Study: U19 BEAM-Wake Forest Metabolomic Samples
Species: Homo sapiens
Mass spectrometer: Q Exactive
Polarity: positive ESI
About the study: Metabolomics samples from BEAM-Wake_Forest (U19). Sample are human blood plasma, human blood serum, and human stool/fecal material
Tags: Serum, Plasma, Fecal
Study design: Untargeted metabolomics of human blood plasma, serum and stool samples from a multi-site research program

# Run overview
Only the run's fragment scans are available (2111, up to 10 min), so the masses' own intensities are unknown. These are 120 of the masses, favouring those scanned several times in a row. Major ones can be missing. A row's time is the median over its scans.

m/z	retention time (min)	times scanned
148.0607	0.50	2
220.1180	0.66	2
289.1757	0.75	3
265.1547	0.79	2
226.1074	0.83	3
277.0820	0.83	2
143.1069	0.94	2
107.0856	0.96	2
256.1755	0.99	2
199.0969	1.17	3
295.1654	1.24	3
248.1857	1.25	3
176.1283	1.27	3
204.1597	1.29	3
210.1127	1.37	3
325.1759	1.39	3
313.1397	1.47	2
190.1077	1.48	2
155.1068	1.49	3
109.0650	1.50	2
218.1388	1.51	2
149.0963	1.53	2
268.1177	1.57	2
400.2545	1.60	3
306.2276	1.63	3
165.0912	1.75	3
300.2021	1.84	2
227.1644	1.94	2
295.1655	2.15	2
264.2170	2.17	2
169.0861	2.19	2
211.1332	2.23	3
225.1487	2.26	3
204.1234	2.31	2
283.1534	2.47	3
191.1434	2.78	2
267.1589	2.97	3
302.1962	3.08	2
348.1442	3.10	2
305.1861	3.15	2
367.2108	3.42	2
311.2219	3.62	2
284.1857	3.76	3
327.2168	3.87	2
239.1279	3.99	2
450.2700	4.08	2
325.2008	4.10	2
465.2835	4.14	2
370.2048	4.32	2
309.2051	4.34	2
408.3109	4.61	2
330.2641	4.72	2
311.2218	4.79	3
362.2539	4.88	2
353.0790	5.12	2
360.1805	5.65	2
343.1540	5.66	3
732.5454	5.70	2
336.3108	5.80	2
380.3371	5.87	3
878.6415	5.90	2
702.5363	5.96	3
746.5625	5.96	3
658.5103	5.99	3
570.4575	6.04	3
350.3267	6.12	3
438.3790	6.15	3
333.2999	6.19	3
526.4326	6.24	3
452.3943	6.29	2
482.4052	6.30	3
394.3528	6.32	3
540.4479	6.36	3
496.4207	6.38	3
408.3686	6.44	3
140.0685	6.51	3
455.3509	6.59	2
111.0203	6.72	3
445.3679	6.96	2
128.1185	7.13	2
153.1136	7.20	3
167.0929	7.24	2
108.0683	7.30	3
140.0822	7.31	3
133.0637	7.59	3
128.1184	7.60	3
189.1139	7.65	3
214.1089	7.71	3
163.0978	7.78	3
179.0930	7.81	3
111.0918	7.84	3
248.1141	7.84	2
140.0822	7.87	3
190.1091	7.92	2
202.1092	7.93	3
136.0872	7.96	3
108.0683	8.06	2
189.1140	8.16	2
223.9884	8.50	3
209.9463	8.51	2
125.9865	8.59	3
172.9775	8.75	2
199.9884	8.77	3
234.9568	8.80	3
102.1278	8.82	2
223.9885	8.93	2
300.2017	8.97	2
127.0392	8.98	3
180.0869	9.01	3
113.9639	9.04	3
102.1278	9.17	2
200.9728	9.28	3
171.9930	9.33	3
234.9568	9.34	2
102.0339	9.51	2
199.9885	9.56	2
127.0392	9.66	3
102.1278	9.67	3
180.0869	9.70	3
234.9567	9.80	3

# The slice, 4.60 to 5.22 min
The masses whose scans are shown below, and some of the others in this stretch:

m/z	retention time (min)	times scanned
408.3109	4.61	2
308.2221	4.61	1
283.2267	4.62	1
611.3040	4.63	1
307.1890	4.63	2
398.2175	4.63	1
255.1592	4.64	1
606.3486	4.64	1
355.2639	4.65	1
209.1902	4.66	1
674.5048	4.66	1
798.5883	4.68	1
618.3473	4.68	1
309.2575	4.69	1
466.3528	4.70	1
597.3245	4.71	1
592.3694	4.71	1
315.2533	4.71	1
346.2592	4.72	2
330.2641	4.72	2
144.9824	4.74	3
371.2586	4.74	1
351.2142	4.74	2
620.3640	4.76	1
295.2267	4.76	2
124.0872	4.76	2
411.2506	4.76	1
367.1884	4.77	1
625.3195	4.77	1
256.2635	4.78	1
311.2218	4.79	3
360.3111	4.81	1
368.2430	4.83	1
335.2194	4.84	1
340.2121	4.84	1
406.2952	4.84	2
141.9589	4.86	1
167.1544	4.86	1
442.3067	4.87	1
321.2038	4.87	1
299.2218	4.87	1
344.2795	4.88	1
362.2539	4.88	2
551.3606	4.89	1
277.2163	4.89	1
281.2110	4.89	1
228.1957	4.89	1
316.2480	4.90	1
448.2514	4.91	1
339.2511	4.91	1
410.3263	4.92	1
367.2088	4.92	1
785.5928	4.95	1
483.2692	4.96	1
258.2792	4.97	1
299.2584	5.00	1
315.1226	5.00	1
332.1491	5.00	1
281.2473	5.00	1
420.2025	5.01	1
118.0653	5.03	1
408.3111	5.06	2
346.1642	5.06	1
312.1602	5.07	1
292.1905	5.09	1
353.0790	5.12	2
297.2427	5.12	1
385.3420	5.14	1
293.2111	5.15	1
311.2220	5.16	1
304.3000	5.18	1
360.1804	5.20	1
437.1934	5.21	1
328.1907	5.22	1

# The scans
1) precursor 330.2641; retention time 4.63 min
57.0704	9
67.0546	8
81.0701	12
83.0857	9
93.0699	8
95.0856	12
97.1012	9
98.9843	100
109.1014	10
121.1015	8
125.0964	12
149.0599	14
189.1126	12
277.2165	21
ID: Likely formula C18H32O4 ([M+NH4]+, ion C18H36NO4+). Some main peaks are unassigned, so the spectrum may be mixed.

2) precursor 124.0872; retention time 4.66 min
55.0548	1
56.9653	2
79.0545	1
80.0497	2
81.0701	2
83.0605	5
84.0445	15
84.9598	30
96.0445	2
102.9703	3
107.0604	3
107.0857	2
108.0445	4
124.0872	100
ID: Tentative composition C6H10N3+. The call may need more than this one scan.

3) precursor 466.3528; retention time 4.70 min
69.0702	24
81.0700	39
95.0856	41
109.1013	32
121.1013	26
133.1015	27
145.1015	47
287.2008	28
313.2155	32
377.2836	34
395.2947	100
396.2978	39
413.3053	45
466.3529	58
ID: Likely formula C27H44O5 ([M+NH4]+, ion C27H48NO5+). Class: Steroids and steroid derivatives.
Candidates for C27H44O5 [M+NH4]+, with the chance of each: 15% 3alpha,12alpha-Dihydroxy-7-oxo-5beta-cholestan-26-oic acid, CC(CCCC(C)C1CCC2C3C(=O)CC4CC(O)CCC4(C)C3CC(O)C12C)C(=O)O; 4% CC1(C)CCC(C(C)(O)C2CCC3(O)C4=CCC5CC(O)C(O)CC5(C)C4CCC23C)O1; 81% something else
Peak assignments: 69.0702 = C5H9+; 81.0700 = C6H9+; 95.0856 = C7H11+; 109.1013 = C8H13+; 121.1013 = C9H13+; 133.1015 = C10H13+; 145.1015 = C11H13+; 377.2836 = C27H37O+; 395.2947 = C27H39O2+; 413.3053 = C27H41O3+ (loss of 2 H2O + NH3); 466.3529 = precursor

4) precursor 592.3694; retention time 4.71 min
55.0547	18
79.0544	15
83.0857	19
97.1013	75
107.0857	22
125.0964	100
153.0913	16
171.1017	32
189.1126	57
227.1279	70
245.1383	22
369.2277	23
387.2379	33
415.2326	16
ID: Likely formula C29H50O11 ([M+NH4]+, ion C29H54NO11+).
Peak assignments: 55.0547 = C4H7+; 79.0544 = C6H7+; 83.0857 = C6H11+; 97.1013 = C7H13+; 107.0857 = C8H11+; 125.0964 = C8H13O+; 153.0913 = C9H13O2+; 171.1017 = C9H15O3+; 189.1126 = C9H17O4+; 227.1279 = C12H19O4+; 245.1383 = C12H21O5+; 369.2277 = C20H33O6+; 387.2379 = C20H35O7+; 415.2326 = C21H35O8+

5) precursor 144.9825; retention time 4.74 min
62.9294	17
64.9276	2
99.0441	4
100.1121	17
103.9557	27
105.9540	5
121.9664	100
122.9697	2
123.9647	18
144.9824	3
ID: Reads as inorganic or metal-containing ion.

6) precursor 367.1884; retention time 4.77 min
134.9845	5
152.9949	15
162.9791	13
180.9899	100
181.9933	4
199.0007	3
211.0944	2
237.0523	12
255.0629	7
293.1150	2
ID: Likely formula C18H32O5 ([M+K]+, ion C18H32KO5+). This ion alone may not settle the call.
Peak assignments: 134.9845 = C5H4KO2+; 152.9949 = C5H6KO3+; 162.9791 = C6H4KO3+; 180.9899 = C6H6KO4+; 237.0523 = C10H14KO4+; 255.0629 = C10H16KO5+

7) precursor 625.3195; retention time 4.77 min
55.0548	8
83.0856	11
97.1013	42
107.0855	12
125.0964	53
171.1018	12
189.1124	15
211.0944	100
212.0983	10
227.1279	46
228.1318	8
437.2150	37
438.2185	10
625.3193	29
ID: Tentative composition C30H50NaO12+.
Peak assignments: 55.0548 = C4H7+; 83.0856 = C6H11+; 97.1013 = C7H13+; 107.0855 = C8H11+; 125.0964 = C8H13O+; 171.1018 = C9H15O3+; 189.1124 = C9H17O4+; 211.0944 = C9H16NaO4+; 227.1279 = C12H19O4+; 437.2150 = C21H34NaO8+; 625.3193 = precursor

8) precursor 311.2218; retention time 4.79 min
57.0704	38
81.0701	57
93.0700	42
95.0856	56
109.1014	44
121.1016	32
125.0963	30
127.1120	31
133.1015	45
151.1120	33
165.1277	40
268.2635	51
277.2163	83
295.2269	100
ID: Ion formula C18H31O4+; adduct and structure open.
Peak assignments: 57.0704 = C4H9+; 81.0701 = C6H9+; 93.0700 = C7H9+; 95.0856 = C7H11+; 109.1014 = C8H13+; 121.1016 = C9H13+; 125.0963 = C8H13O+; 127.1120 = C8H15O+; 133.1015 = C10H13+; 151.1120 = C10H15O+; 165.1277 = C11H17O+

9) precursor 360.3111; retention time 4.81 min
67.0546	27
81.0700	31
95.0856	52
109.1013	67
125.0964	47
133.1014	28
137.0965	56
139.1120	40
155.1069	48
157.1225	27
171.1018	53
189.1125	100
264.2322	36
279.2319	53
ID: Tentative composition C20H42NO4+.
Peak assignments: 67.0546 = C5H7+; 81.0700 = C6H9+; 95.0856 = C7H11+; 109.1013 = C8H13+; 125.0964 = C8H13O+; 133.1014 = C10H13+; 137.0965 = C9H13O+; 139.1120 = C9H15O+; 155.1069 = C9H15O2+; 157.1225 = C9H17O2+; 171.1018 = C9H15O3+; 189.1125 = C9H17O4+; 264.2322 = C17H30NO+; 279.2319 = C18H31O2+

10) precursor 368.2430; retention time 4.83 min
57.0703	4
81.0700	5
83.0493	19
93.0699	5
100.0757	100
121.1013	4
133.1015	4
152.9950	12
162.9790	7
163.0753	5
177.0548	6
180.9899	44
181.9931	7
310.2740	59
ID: Tentative composition C20H34NO5+.
Peak assignments: 57.0703 = C4H9+; 81.0700 = C6H9+; 83.0493 = C5H7O+; 93.0699 = C7H9+; 121.1013 = C9H13+; 163.0753 = C10H11O2+; 177.0548 = C10H9O3+

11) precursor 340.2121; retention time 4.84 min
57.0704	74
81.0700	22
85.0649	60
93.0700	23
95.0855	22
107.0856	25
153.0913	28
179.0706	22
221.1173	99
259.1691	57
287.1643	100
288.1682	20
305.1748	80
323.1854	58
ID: Likely formula C18H26O5 ([M+NH4]+, ion C18H30NO5+).
Peak assignments: 57.0704 = C4H9+; 81.0700 = C6H9+; 85.0649 = C5H9O+; 93.0700 = C7H9+; 95.0855 = C7H11+; 107.0856 = C8H11+; 153.0913 = C9H13O2+; 179.0706 = C10H11O3+; 221.1173 = C13H17O3+; 259.1691 = C17H23O2+; 287.1643 = C18H23O3+ (loss of 2 H2O + NH3); 305.1748 = C18H25O4+ (loss of H2O + NH3); 323.1854 = C18H27O5+ (loss of NH3)

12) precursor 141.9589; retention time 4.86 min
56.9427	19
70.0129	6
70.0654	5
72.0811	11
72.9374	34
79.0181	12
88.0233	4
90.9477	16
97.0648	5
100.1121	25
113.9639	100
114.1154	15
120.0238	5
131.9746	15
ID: Reads as inorganic or metal-containing ion.

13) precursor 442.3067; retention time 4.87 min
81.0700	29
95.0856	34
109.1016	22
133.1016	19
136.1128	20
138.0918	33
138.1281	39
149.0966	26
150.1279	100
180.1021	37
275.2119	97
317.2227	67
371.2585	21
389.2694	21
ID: Likely formula C26H39N3O3 ([M+H]+, ion C26H40N3O3+).
Peak assignments: 81.0700 = C6H9+; 95.0856 = C7H11+; 109.1016 = C8H13+; 133.1016 = C10H13+; 136.1128 = C9H14N+; 138.0918 = C8H12NO+; 138.1281 = C9H16N+; 149.0966 = C10H13O+; 150.1279 = C10H16N+; 180.1021 = C10H14NO2+; 275.2119 = C17H27N2O+; 317.2227 = C19H29N2O2+; 371.2585 = C24H35O3+ (loss of C2H5N3)

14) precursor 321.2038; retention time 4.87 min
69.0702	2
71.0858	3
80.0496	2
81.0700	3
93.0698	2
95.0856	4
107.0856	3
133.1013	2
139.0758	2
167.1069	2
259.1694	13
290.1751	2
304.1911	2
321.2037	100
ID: Likely formula C17H30O4 ([M+Na]+, ion C17H30NaO4+). This ion alone may not settle the call.
Peak assignments: 69.0702 = C5H9+; 71.0858 = C5H11+; 81.0700 = C6H9+; 93.0698 = C7H9+; 95.0856 = C7H11+; 107.0856 = C8H11+; 133.1013 = C10H13+; 139.0758 = C8H11O2+; 167.1069 = C10H15O2+; 321.2037 = precursor

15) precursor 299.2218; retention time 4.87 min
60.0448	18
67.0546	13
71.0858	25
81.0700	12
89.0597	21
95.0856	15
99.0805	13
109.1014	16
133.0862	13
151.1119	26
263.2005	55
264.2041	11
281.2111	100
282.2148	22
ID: Appears at about the same time as scan 14, and together they fit one molecule, C17H30O4, as [M+Na]+ there and [M+H]+ here. That would make the ion C17H31O4+.
Peak assignments: 67.0546 = C5H7+; 71.0858 = C5H11+; 81.0700 = C6H9+; 95.0856 = C7H11+; 99.0805 = C6H11O+; 109.1014 = C8H13+; 151.1119 = C10H15O+; 263.2005 = C17H27O2+ (loss of 2 H2O); 281.2111 = C17H29O3+ (loss of H2O)

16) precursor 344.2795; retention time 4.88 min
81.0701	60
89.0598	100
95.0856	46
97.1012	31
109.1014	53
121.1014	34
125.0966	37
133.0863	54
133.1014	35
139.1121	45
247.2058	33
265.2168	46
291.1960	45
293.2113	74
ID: Likely formula C19H34O4 ([M+NH4]+, ion C19H38NO4+).
Peak assignments: 81.0701 = C6H9+; 95.0856 = C7H11+; 97.1012 = C7H13+; 109.1014 = C8H13+; 121.1014 = C9H13+; 125.0966 = C8H13O+; 133.1014 = C10H13+; 139.1121 = C9H15O+; 247.2058 = C17H27O+; 265.2168 = C17H29O2+

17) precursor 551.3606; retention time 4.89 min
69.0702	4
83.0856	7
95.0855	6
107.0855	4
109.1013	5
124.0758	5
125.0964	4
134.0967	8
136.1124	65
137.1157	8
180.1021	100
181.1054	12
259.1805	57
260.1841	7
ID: Low-mass fragments fit 136.1124 C9H14N+, 134.0967 C9H12N+, 124.0758 C7H10NO+, 95.0855 C7H11+, 83.0856 C6H11+. No confident formula. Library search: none.

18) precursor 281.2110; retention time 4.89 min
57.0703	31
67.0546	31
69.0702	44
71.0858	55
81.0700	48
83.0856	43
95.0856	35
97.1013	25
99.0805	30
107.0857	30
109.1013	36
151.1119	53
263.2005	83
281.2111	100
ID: Level 3: related to FA 18:3;O, with -CH2 (-14.0157 Da). So [M+H]+ of C17H28O3. Most simply one CH2 fewer (demethylated form or lower homolog), position undetermined. The formula is firmer than the structure.
Peak assignments: 57.0703 = C4H9+; 67.0546 = C5H7+; 69.0702 = C5H9+; 71.0858 = C5H11+; 81.0700 = C6H9+; 83.0856 = C6H11+; 95.0856 = C7H11+; 97.1013 = C7H13+; 99.0805 = C6H11O+; 107.0857 = C8H11+; 109.1013 = C8H13+; 151.1119 = C10H15O+; 263.2005 = C17H27O2+ (loss of H2O); 281.2111 = precursor

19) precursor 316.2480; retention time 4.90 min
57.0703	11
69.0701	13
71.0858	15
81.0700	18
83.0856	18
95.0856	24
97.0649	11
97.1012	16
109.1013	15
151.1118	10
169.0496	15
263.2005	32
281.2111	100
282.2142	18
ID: Comes out with scan 14, and together they fit one molecule, C17H30O4, as [M+Na]+ there and [M+NH4]+ here. So this ion is probably C17H34NO4+.
Peak assignments: 57.0703 = C4H9+; 69.0701 = C5H9+; 71.0858 = C5H11+; 81.0700 = C6H9+; 83.0856 = C6H11+; 95.0856 = C7H11+; 97.0649 = C6H9O+; 97.1012 = C7H13+; 109.1013 = C8H13+; 151.1118 = C10H15O+; 263.2005 = C17H27O2+ (loss of 2 H2O + NH3); 281.2111 = C17H29O3+ (loss of H2O + NH3)

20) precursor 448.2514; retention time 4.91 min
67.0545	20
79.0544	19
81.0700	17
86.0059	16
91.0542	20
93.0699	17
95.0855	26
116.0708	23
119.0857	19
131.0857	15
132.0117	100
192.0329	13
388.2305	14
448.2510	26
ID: Formula C25H37NO4S ([M+H]+), rings plus double bonds: 8. No structure assigned.
Peak assignments: 67.0545 = C5H7+; 79.0544 = C6H7+; 81.0700 = C6H9+; 86.0059 = C3H4NS+; 91.0542 = C7H7+; 93.0699 = C7H9+; 95.0855 = C7H11+; 116.0708 = C5H10NO2+; 119.0857 = C9H11+; 131.0857 = C10H11+; 132.0117 = C4H6NO2S+; 192.0329 = C6H10NO4S+; 388.2305 = C23H34NO2S+ (loss of C2H4O2); 448.2510 = precursor

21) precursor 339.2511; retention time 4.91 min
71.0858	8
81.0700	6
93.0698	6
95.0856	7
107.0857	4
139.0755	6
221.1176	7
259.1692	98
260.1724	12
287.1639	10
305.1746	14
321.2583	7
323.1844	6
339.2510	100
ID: Tentative composition C18H36NaO4+.

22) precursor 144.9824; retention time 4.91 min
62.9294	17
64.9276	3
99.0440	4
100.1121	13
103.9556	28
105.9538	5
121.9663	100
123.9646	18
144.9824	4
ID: Reads as inorganic or metal-containing ion.

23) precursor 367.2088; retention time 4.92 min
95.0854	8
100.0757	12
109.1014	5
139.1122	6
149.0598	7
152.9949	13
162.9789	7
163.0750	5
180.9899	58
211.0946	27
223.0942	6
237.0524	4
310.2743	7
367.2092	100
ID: Tentative composition C18H32NaO6+. A better scan would help confirm this.

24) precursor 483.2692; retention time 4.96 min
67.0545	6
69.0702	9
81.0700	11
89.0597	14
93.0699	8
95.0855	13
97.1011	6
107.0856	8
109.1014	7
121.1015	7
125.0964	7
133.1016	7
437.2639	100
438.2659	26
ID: Mass differences fit CH2O2 to 437.2639. Low-mass fragments fit 133.1016 C10H13+, 125.0964 C8H13O+, 121.1015 C9H13+, 109.1014 C8H13+, 107.0856 C8H11+, 97.1011 C7H13+, 95.0855 C7H11+, 93.0699 C7H9+, 89.0597 C4H9O2+, 81.0700 C6H9+, 69.0702 C5H9+, 67.0545 C5H7+. Ranked ion formulas (unconfirmed): C24H39N2O8+ 0.49. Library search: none.

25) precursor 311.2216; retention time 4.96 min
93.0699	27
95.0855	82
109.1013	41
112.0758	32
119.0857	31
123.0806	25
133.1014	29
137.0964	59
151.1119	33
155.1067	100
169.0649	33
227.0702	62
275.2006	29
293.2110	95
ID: Tentative composition C18H31O4+.
Peak assignments: 93.0699 = C7H9+; 95.0855 = C7H11+; 109.1013 = C8H13+; 119.0857 = C9H11+; 123.0806 = C8H11O+; 133.1014 = C10H13+; 137.0964 = C9H13O+; 151.1119 = C10H15O+; 155.1067 = C9H15O2+; 275.2006 = C18H27O2+ (loss of 2 H2O); 293.2110 = C18H29O3+ (loss of H2O)

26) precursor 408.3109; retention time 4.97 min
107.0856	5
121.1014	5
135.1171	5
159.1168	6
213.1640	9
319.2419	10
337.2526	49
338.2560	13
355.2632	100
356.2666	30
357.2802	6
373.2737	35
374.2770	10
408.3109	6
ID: [M+NH4]+ of C24H38O4; a weak lead is 7alpha-hydroxy-3-oxo-5beta-cholan-24-oate, CC(CCC(=O)O)C1CCC2C3C(O)CC4CC(=O)CCC4(C)C3CCC12C or something close to it. Class: Steroids and steroid derivatives.
Peak assignments: 107.0856 = C8H11+; 121.1014 = C9H13+; 135.1171 = C10H15+; 159.1168 = C12H15+; 213.1640 = C16H21+; 319.2419 = C24H31+; 337.2526 = C24H33O+; 355.2632 = C24H35O2+ (loss of 2 H2O + NH3); 373.2737 = C24H37O3+ (loss of H2O + NH3); 408.3109 = precursor

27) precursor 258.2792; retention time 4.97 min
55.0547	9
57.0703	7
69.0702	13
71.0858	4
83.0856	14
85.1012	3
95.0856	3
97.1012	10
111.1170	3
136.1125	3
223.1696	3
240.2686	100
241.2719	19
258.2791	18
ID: Likely formula C16H35NO ([M+H]+, ion C16H36NO+).
Candidates for C16H35NO [M+H]+, with the chance of each: 22% 1-aminohexadecan-2-ol, CCCCCCCCCCCCCCC(O)CN; 3% CCCCCCCCCCCCC(O)CCCN (in silico); 75% something else
Peak assignments: 55.0547 = C4H7+; 57.0703 = C4H9+; 69.0702 = C5H9+; 71.0858 = C5H11+; 83.0856 = C6H11+; 97.1012 = C7H13+; 240.2686 = C16H34N+ (loss of H2O); 258.2791 = precursor

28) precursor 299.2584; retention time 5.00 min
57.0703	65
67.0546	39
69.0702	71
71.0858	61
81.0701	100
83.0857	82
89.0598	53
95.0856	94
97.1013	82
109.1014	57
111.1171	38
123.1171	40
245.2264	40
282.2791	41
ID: Likely formula C18H34O3 ([M+H]+, ion C18H35O3+). Class: Fatty Acyls.
Peak assignments: 57.0703 = C4H9+; 67.0546 = C5H7+; 69.0702 = C5H9+; 71.0858 = C5H11+; 81.0701 = C6H9+; 83.0857 = C6H11+; 95.0856 = C7H11+; 97.1013 = C7H13+; 109.1014 = C8H13+; 111.1171 = C8H15+; 123.1171 = C9H15+; 245.2264 = C18H29+ (loss of 3 H2O)

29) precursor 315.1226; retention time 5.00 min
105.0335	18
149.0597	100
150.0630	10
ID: [M+H]+ of C18H18O5, probably Diethylene glycol dibenzoate, O=C(OCCOCCOC(=O)c1ccccc1)c1ccccc1.
Candidates for C18H18O5 [M+H]+, with the chance of each: 84% Diethylene glycol dibenzoate, O=C(OCCOCCOC(=O)c1ccccc1)c1ccccc1; 16% something else
Peak assignments: 105.0335 = C7H5O+ benzoyl; 149.0597 = C9H9O2+

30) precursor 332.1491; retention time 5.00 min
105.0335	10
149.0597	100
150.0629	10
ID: Appears at about the same time as scan 29, and the two masses fit one molecule, C18H18O5, as [M+H]+ there and [M+NH4]+ here. C18H18O5, seen as [M+NH4]+; assigned to Diethylene glycol dibenzoate, O=C(OCCOCCOC(=O)c1ccccc1)c1ccccc1. Class: Benzene and substituted derivatives.
Candidates for C18H18O5 [M+NH4]+, with the chance of each: 97% Diethylene glycol dibenzoate, O=C(OCCOCCOC(=O)c1ccccc1)c1ccccc1; 3% something else
Peak assignments: 105.0335 = C7H5O+ benzoyl; 149.0597 = C9H9O2+

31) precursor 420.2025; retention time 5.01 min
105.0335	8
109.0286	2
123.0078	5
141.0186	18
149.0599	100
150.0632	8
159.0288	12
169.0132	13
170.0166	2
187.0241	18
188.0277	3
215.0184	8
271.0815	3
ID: [M+NH4]+ of C22H26O7, probably 2-[2-[2-(2-benzoyloxyethoxy)ethoxy]ethoxy]ethyl benzoate, O=C(OCCOCCOCCOCCOC(=O)c1ccccc1)c1ccccc1. Class: Benzene and substituted derivatives.
Candidates for C22H26O7 [M+NH4]+, with the chance of each: 74% 2-[2-[2-(2-benzoyloxyethoxy)ethoxy]ethoxy]ethyl benzoate, O=C(OCCOCCOCCOCCOC(=O)c1ccccc1)c1ccccc1; 26% something else
Peak assignments: 105.0335 = C7H5O+ benzoyl; 141.0186 = C6H5O4+; 149.0599 = C9H9O2+; 159.0288 = C6H7O5+; 169.0132 = C7H5O5+; 187.0241 = C7H7O6+; 215.0184 = C8H7O7+

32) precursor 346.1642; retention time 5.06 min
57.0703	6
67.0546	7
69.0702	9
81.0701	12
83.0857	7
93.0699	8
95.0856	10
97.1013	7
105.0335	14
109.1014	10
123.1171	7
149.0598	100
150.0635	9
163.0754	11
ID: Likely formula C19H20O5 ([M+NH4]+, ion C19H24NO5+).
Candidates for C19H20O5 [M+NH4]+, with the chance of each: 7% 3-(2-benzoyloxyethoxy)propyl benzoate, O=C(OCCCOCCOC(=O)c1ccccc1)c1ccccc1; 6% 2-(2-benzoyloxypropoxy)ethyl benzoate, CC(COCCOC(=O)c1ccccc1)OC(=O)c1ccccc1; 87% something else
Peak assignments: 57.0703 = C4H9+; 67.0546 = C5H7+; 69.0702 = C5H9+; 81.0701 = C6H9+; 83.0857 = C6H11+; 93.0699 = C7H9+; 95.0856 = C7H11+; 97.1013 = C7H13+; 105.0335 = C7H5O+; 109.1014 = C8H13+; 123.1171 = C9H15+; 149.0598 = C9H9O2+; 163.0754 = C10H11O2+

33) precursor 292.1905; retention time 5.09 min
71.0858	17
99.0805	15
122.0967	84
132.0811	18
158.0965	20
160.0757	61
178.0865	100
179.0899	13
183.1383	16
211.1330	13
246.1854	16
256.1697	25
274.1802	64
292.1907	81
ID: Likely formula C17H25NO3 ([M+H]+, ion C17H26NO3+).
Peak assignments: 71.0858 = C5H11+; 99.0805 = C6H11O+; 122.0967 = C8H12N+; 132.0811 = C9H10N+; 158.0965 = C11H12N+; 160.0757 = C10H10NO+; 178.0865 = C10H12NO2+; 183.1383 = C11H19O2+; 211.1330 = C12H19O3+ (loss of C5H7N); 246.1854 = C16H24NO+ (loss of CH2O2); 256.1697 = C17H22NO+ (loss of 2 H2O); 274.1802 = C17H24NO2+ (loss of H2O); 292.1907 = precursor

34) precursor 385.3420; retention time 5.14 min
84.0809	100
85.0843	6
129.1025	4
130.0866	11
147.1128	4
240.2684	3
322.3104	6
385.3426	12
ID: Likely formula C22H44N2O3 ([M+H]+, ion C22H45N2O3+). Class: Carboxylic acids and derivatives.
Candidates for C22H44N2O3 [M+H]+, with the chance of each: 18% 2-amino-6-(hexadecanoylamino)hexanoic acid, CCCCCCCCCCCCCCCC(=O)NCCCCC(N)C(=O)O; 12% Lys-C16:0, CCCCCCCCCCCCCCCC(=O)NC(CCCCN)C(=O)O; 70% something else
Peak assignments: 84.0809 = C5H10N+; 130.0866 = C6H12NO2+; 322.3104 = C21H40NO+ (loss of CH5NO2); 385.3426 = precursor

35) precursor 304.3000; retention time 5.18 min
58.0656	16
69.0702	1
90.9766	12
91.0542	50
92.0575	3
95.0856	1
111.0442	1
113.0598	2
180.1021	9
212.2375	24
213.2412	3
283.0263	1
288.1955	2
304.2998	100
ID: [M]+ of C21H38N: Benzododecinium, CCCCCCCCCCCC[N+](C)(C)Cc1ccccc1, or an isomer much like it. Class: Benzene and substituted derivatives.
Peak assignments: 58.0656 = C3H8N+; 91.0542 = C7H7+; 212.2375 = C14H30N+ (loss of C7H8); 304.2998 = precursor

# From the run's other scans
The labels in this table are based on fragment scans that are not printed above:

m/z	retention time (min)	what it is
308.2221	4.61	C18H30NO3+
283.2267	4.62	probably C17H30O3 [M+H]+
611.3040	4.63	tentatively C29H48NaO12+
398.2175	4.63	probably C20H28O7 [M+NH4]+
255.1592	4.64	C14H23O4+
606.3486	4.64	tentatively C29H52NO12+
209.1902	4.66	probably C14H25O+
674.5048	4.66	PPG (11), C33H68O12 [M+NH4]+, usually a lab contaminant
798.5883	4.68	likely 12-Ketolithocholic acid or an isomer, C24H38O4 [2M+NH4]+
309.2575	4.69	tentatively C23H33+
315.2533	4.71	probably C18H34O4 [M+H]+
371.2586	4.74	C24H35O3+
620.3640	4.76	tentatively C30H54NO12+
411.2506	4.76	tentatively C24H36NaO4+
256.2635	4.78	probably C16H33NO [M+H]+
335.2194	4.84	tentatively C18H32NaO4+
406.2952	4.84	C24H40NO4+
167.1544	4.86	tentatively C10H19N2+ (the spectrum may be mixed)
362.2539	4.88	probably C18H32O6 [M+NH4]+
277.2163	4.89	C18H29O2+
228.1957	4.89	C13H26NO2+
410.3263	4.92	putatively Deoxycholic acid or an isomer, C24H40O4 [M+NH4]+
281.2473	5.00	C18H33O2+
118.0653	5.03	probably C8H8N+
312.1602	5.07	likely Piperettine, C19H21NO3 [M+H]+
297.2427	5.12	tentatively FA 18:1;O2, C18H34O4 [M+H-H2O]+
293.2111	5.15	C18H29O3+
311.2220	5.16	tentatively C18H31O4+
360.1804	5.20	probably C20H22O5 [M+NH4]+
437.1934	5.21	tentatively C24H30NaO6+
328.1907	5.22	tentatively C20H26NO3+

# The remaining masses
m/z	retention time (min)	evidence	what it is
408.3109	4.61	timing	probably [M+NH4]+ of the molecule that gives 798.5883 (likely 12-Ketolithocholic acid or an isomer)
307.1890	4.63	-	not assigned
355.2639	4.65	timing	probably [M+H-2H2O]+ of the molecule that gives 798.5883 (likely 12-Ketolithocholic acid or an isomer)
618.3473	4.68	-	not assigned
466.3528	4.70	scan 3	probably C27H44O5 [M+NH4]+
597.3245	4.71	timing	probably [M+Na]+ of the molecule that gives 592.3694 (C29H50O11)
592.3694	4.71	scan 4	probably C29H50O11 [M+NH4]+
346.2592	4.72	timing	probably [M+NH4]+ of the molecule that gives 367.1884 (C18H32O5)
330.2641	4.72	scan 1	probably C18H32O4 [M+NH4]+ (the spectrum may be mixed)
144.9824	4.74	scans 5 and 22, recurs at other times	probably an inorganic or metal-containing ion (perhaps background, or a peak's tail)
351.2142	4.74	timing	probably [M+Na]+ of the molecule that gives 367.1884 (C18H32O5)
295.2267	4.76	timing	probably [M+H-H2O]+ of the molecule that gives 330.2641 (C18H32O4)
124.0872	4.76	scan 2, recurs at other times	tentatively C6H10N3+ (perhaps background, or a peak's tail)
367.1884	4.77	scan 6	probably C18H32O5 [M+K]+
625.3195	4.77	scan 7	tentatively C30H50NaO12+
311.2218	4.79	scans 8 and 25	C18H31O4+
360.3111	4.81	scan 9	tentatively C20H42NO4+
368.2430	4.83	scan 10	tentatively C20H34NO5+
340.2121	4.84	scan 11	probably C18H26O5 [M+NH4]+
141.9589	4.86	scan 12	probably an inorganic or metal-containing ion
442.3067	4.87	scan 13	probably C26H39N3O3 [M+H]+
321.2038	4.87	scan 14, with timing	probably [M+Na]+ of the molecule that gives 299.2218 (C17H30O4)
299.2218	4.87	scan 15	probably C17H30O4 [M+H]+
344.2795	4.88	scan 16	probably C19H34O4 [M+NH4]+
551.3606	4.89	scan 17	not assigned
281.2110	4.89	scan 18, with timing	probably [M+H-H2O]+ of the molecule that gives 299.2218 (C17H30O4)
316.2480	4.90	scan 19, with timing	probably [M+NH4]+ of the molecule that gives 299.2218 (C17H30O4)
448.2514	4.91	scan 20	probably C25H37NO4S [M+H]+
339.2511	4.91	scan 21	tentatively C18H36NaO4+
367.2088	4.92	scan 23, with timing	probably [M+Na]+ of the molecule that gives 362.2539 (C18H32O6)
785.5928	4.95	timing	probably [2M+H]+ of the molecule that gives 410.3263 (putatively Deoxycholic acid or an isomer)
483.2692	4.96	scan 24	not assigned
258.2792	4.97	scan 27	probably C16H35NO [M+H]+
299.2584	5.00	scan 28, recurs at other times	probably C18H34O3 [M+H]+ (perhaps background, or a peak's tail)
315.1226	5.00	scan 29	likely Diethylene glycol dibenzoate, C18H18O5 [M+H]+, usually a lab contaminant
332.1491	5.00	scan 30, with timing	probably [M+NH4]+ of the molecule that gives 315.1226 (likely Diethylene glycol dibenzoate), usually a lab contaminant
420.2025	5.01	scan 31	likely 2-[2-[2-(2-benzoyloxyethoxy)ethoxy]ethoxy]ethyl benzoate, C22H26O7 [M+NH4]+, usually a lab contaminant
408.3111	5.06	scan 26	tentatively 7alpha-hydroxy-3-oxo-5beta-cholan-24-oate or an isomer, C24H38O4 [M+NH4]+
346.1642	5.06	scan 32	probably C19H20O5 [M+NH4]+
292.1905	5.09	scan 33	probably C17H25NO3 [M+H]+
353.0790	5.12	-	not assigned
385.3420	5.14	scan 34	probably C22H44N2O3 [M+H]+
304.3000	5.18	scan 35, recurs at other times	Benzododecinium or an isomer, C21H38N [M]+, usually a lab contaminant (perhaps background, or a peak's tail)

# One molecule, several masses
- At 4.68 min, 3 masses probably come from one molecule, likely 12-Ketolithocholic acid or an isomer (C24H38O4): 798.5883 [2M+NH4]+, 408.3109 [M+NH4]+ and 355.2639 [M+H-2H2O]+.
- At 4.71 min, 2 masses probably come from one molecule, C29H50O11: 592.3694 [M+NH4]+ and 597.3245 [M+Na]+.
- At 4.72 min, 2 masses probably come from one molecule, C18H32O4: 330.2641 [M+NH4]+ and 295.2267 [M+H-H2O]+.
- At 4.77 min, 3 masses probably come from one molecule, C18H32O5: 367.1884 [M+K]+, 351.2142 [M+Na]+ and 346.2592 [M+NH4]+.
- At 4.87 min, 4 masses probably come from one molecule, C17H30O4: 299.2218 [M+H]+, 321.2038 [M+Na]+, 316.2480 [M+NH4]+ and 281.2110 [M+H-H2O]+.
- At 4.88 min, 2 masses probably come from one molecule, C18H32O6: 362.2539 [M+NH4]+ and 367.2088 [M+Na]+.
- At 4.92 min, 2 masses probably come from one molecule, putatively Deoxycholic acid or an isomer (C24H40O4): 410.3263 [M+NH4]+ and 785.5928 [2M+H]+.
- At 5.00 min, 2 masses probably come from one molecule, likely Diethylene glycol dibenzoate (C18H18O5), usually a lab contaminant: 315.1226 [M+H]+ and 332.1491 [M+NH4]+.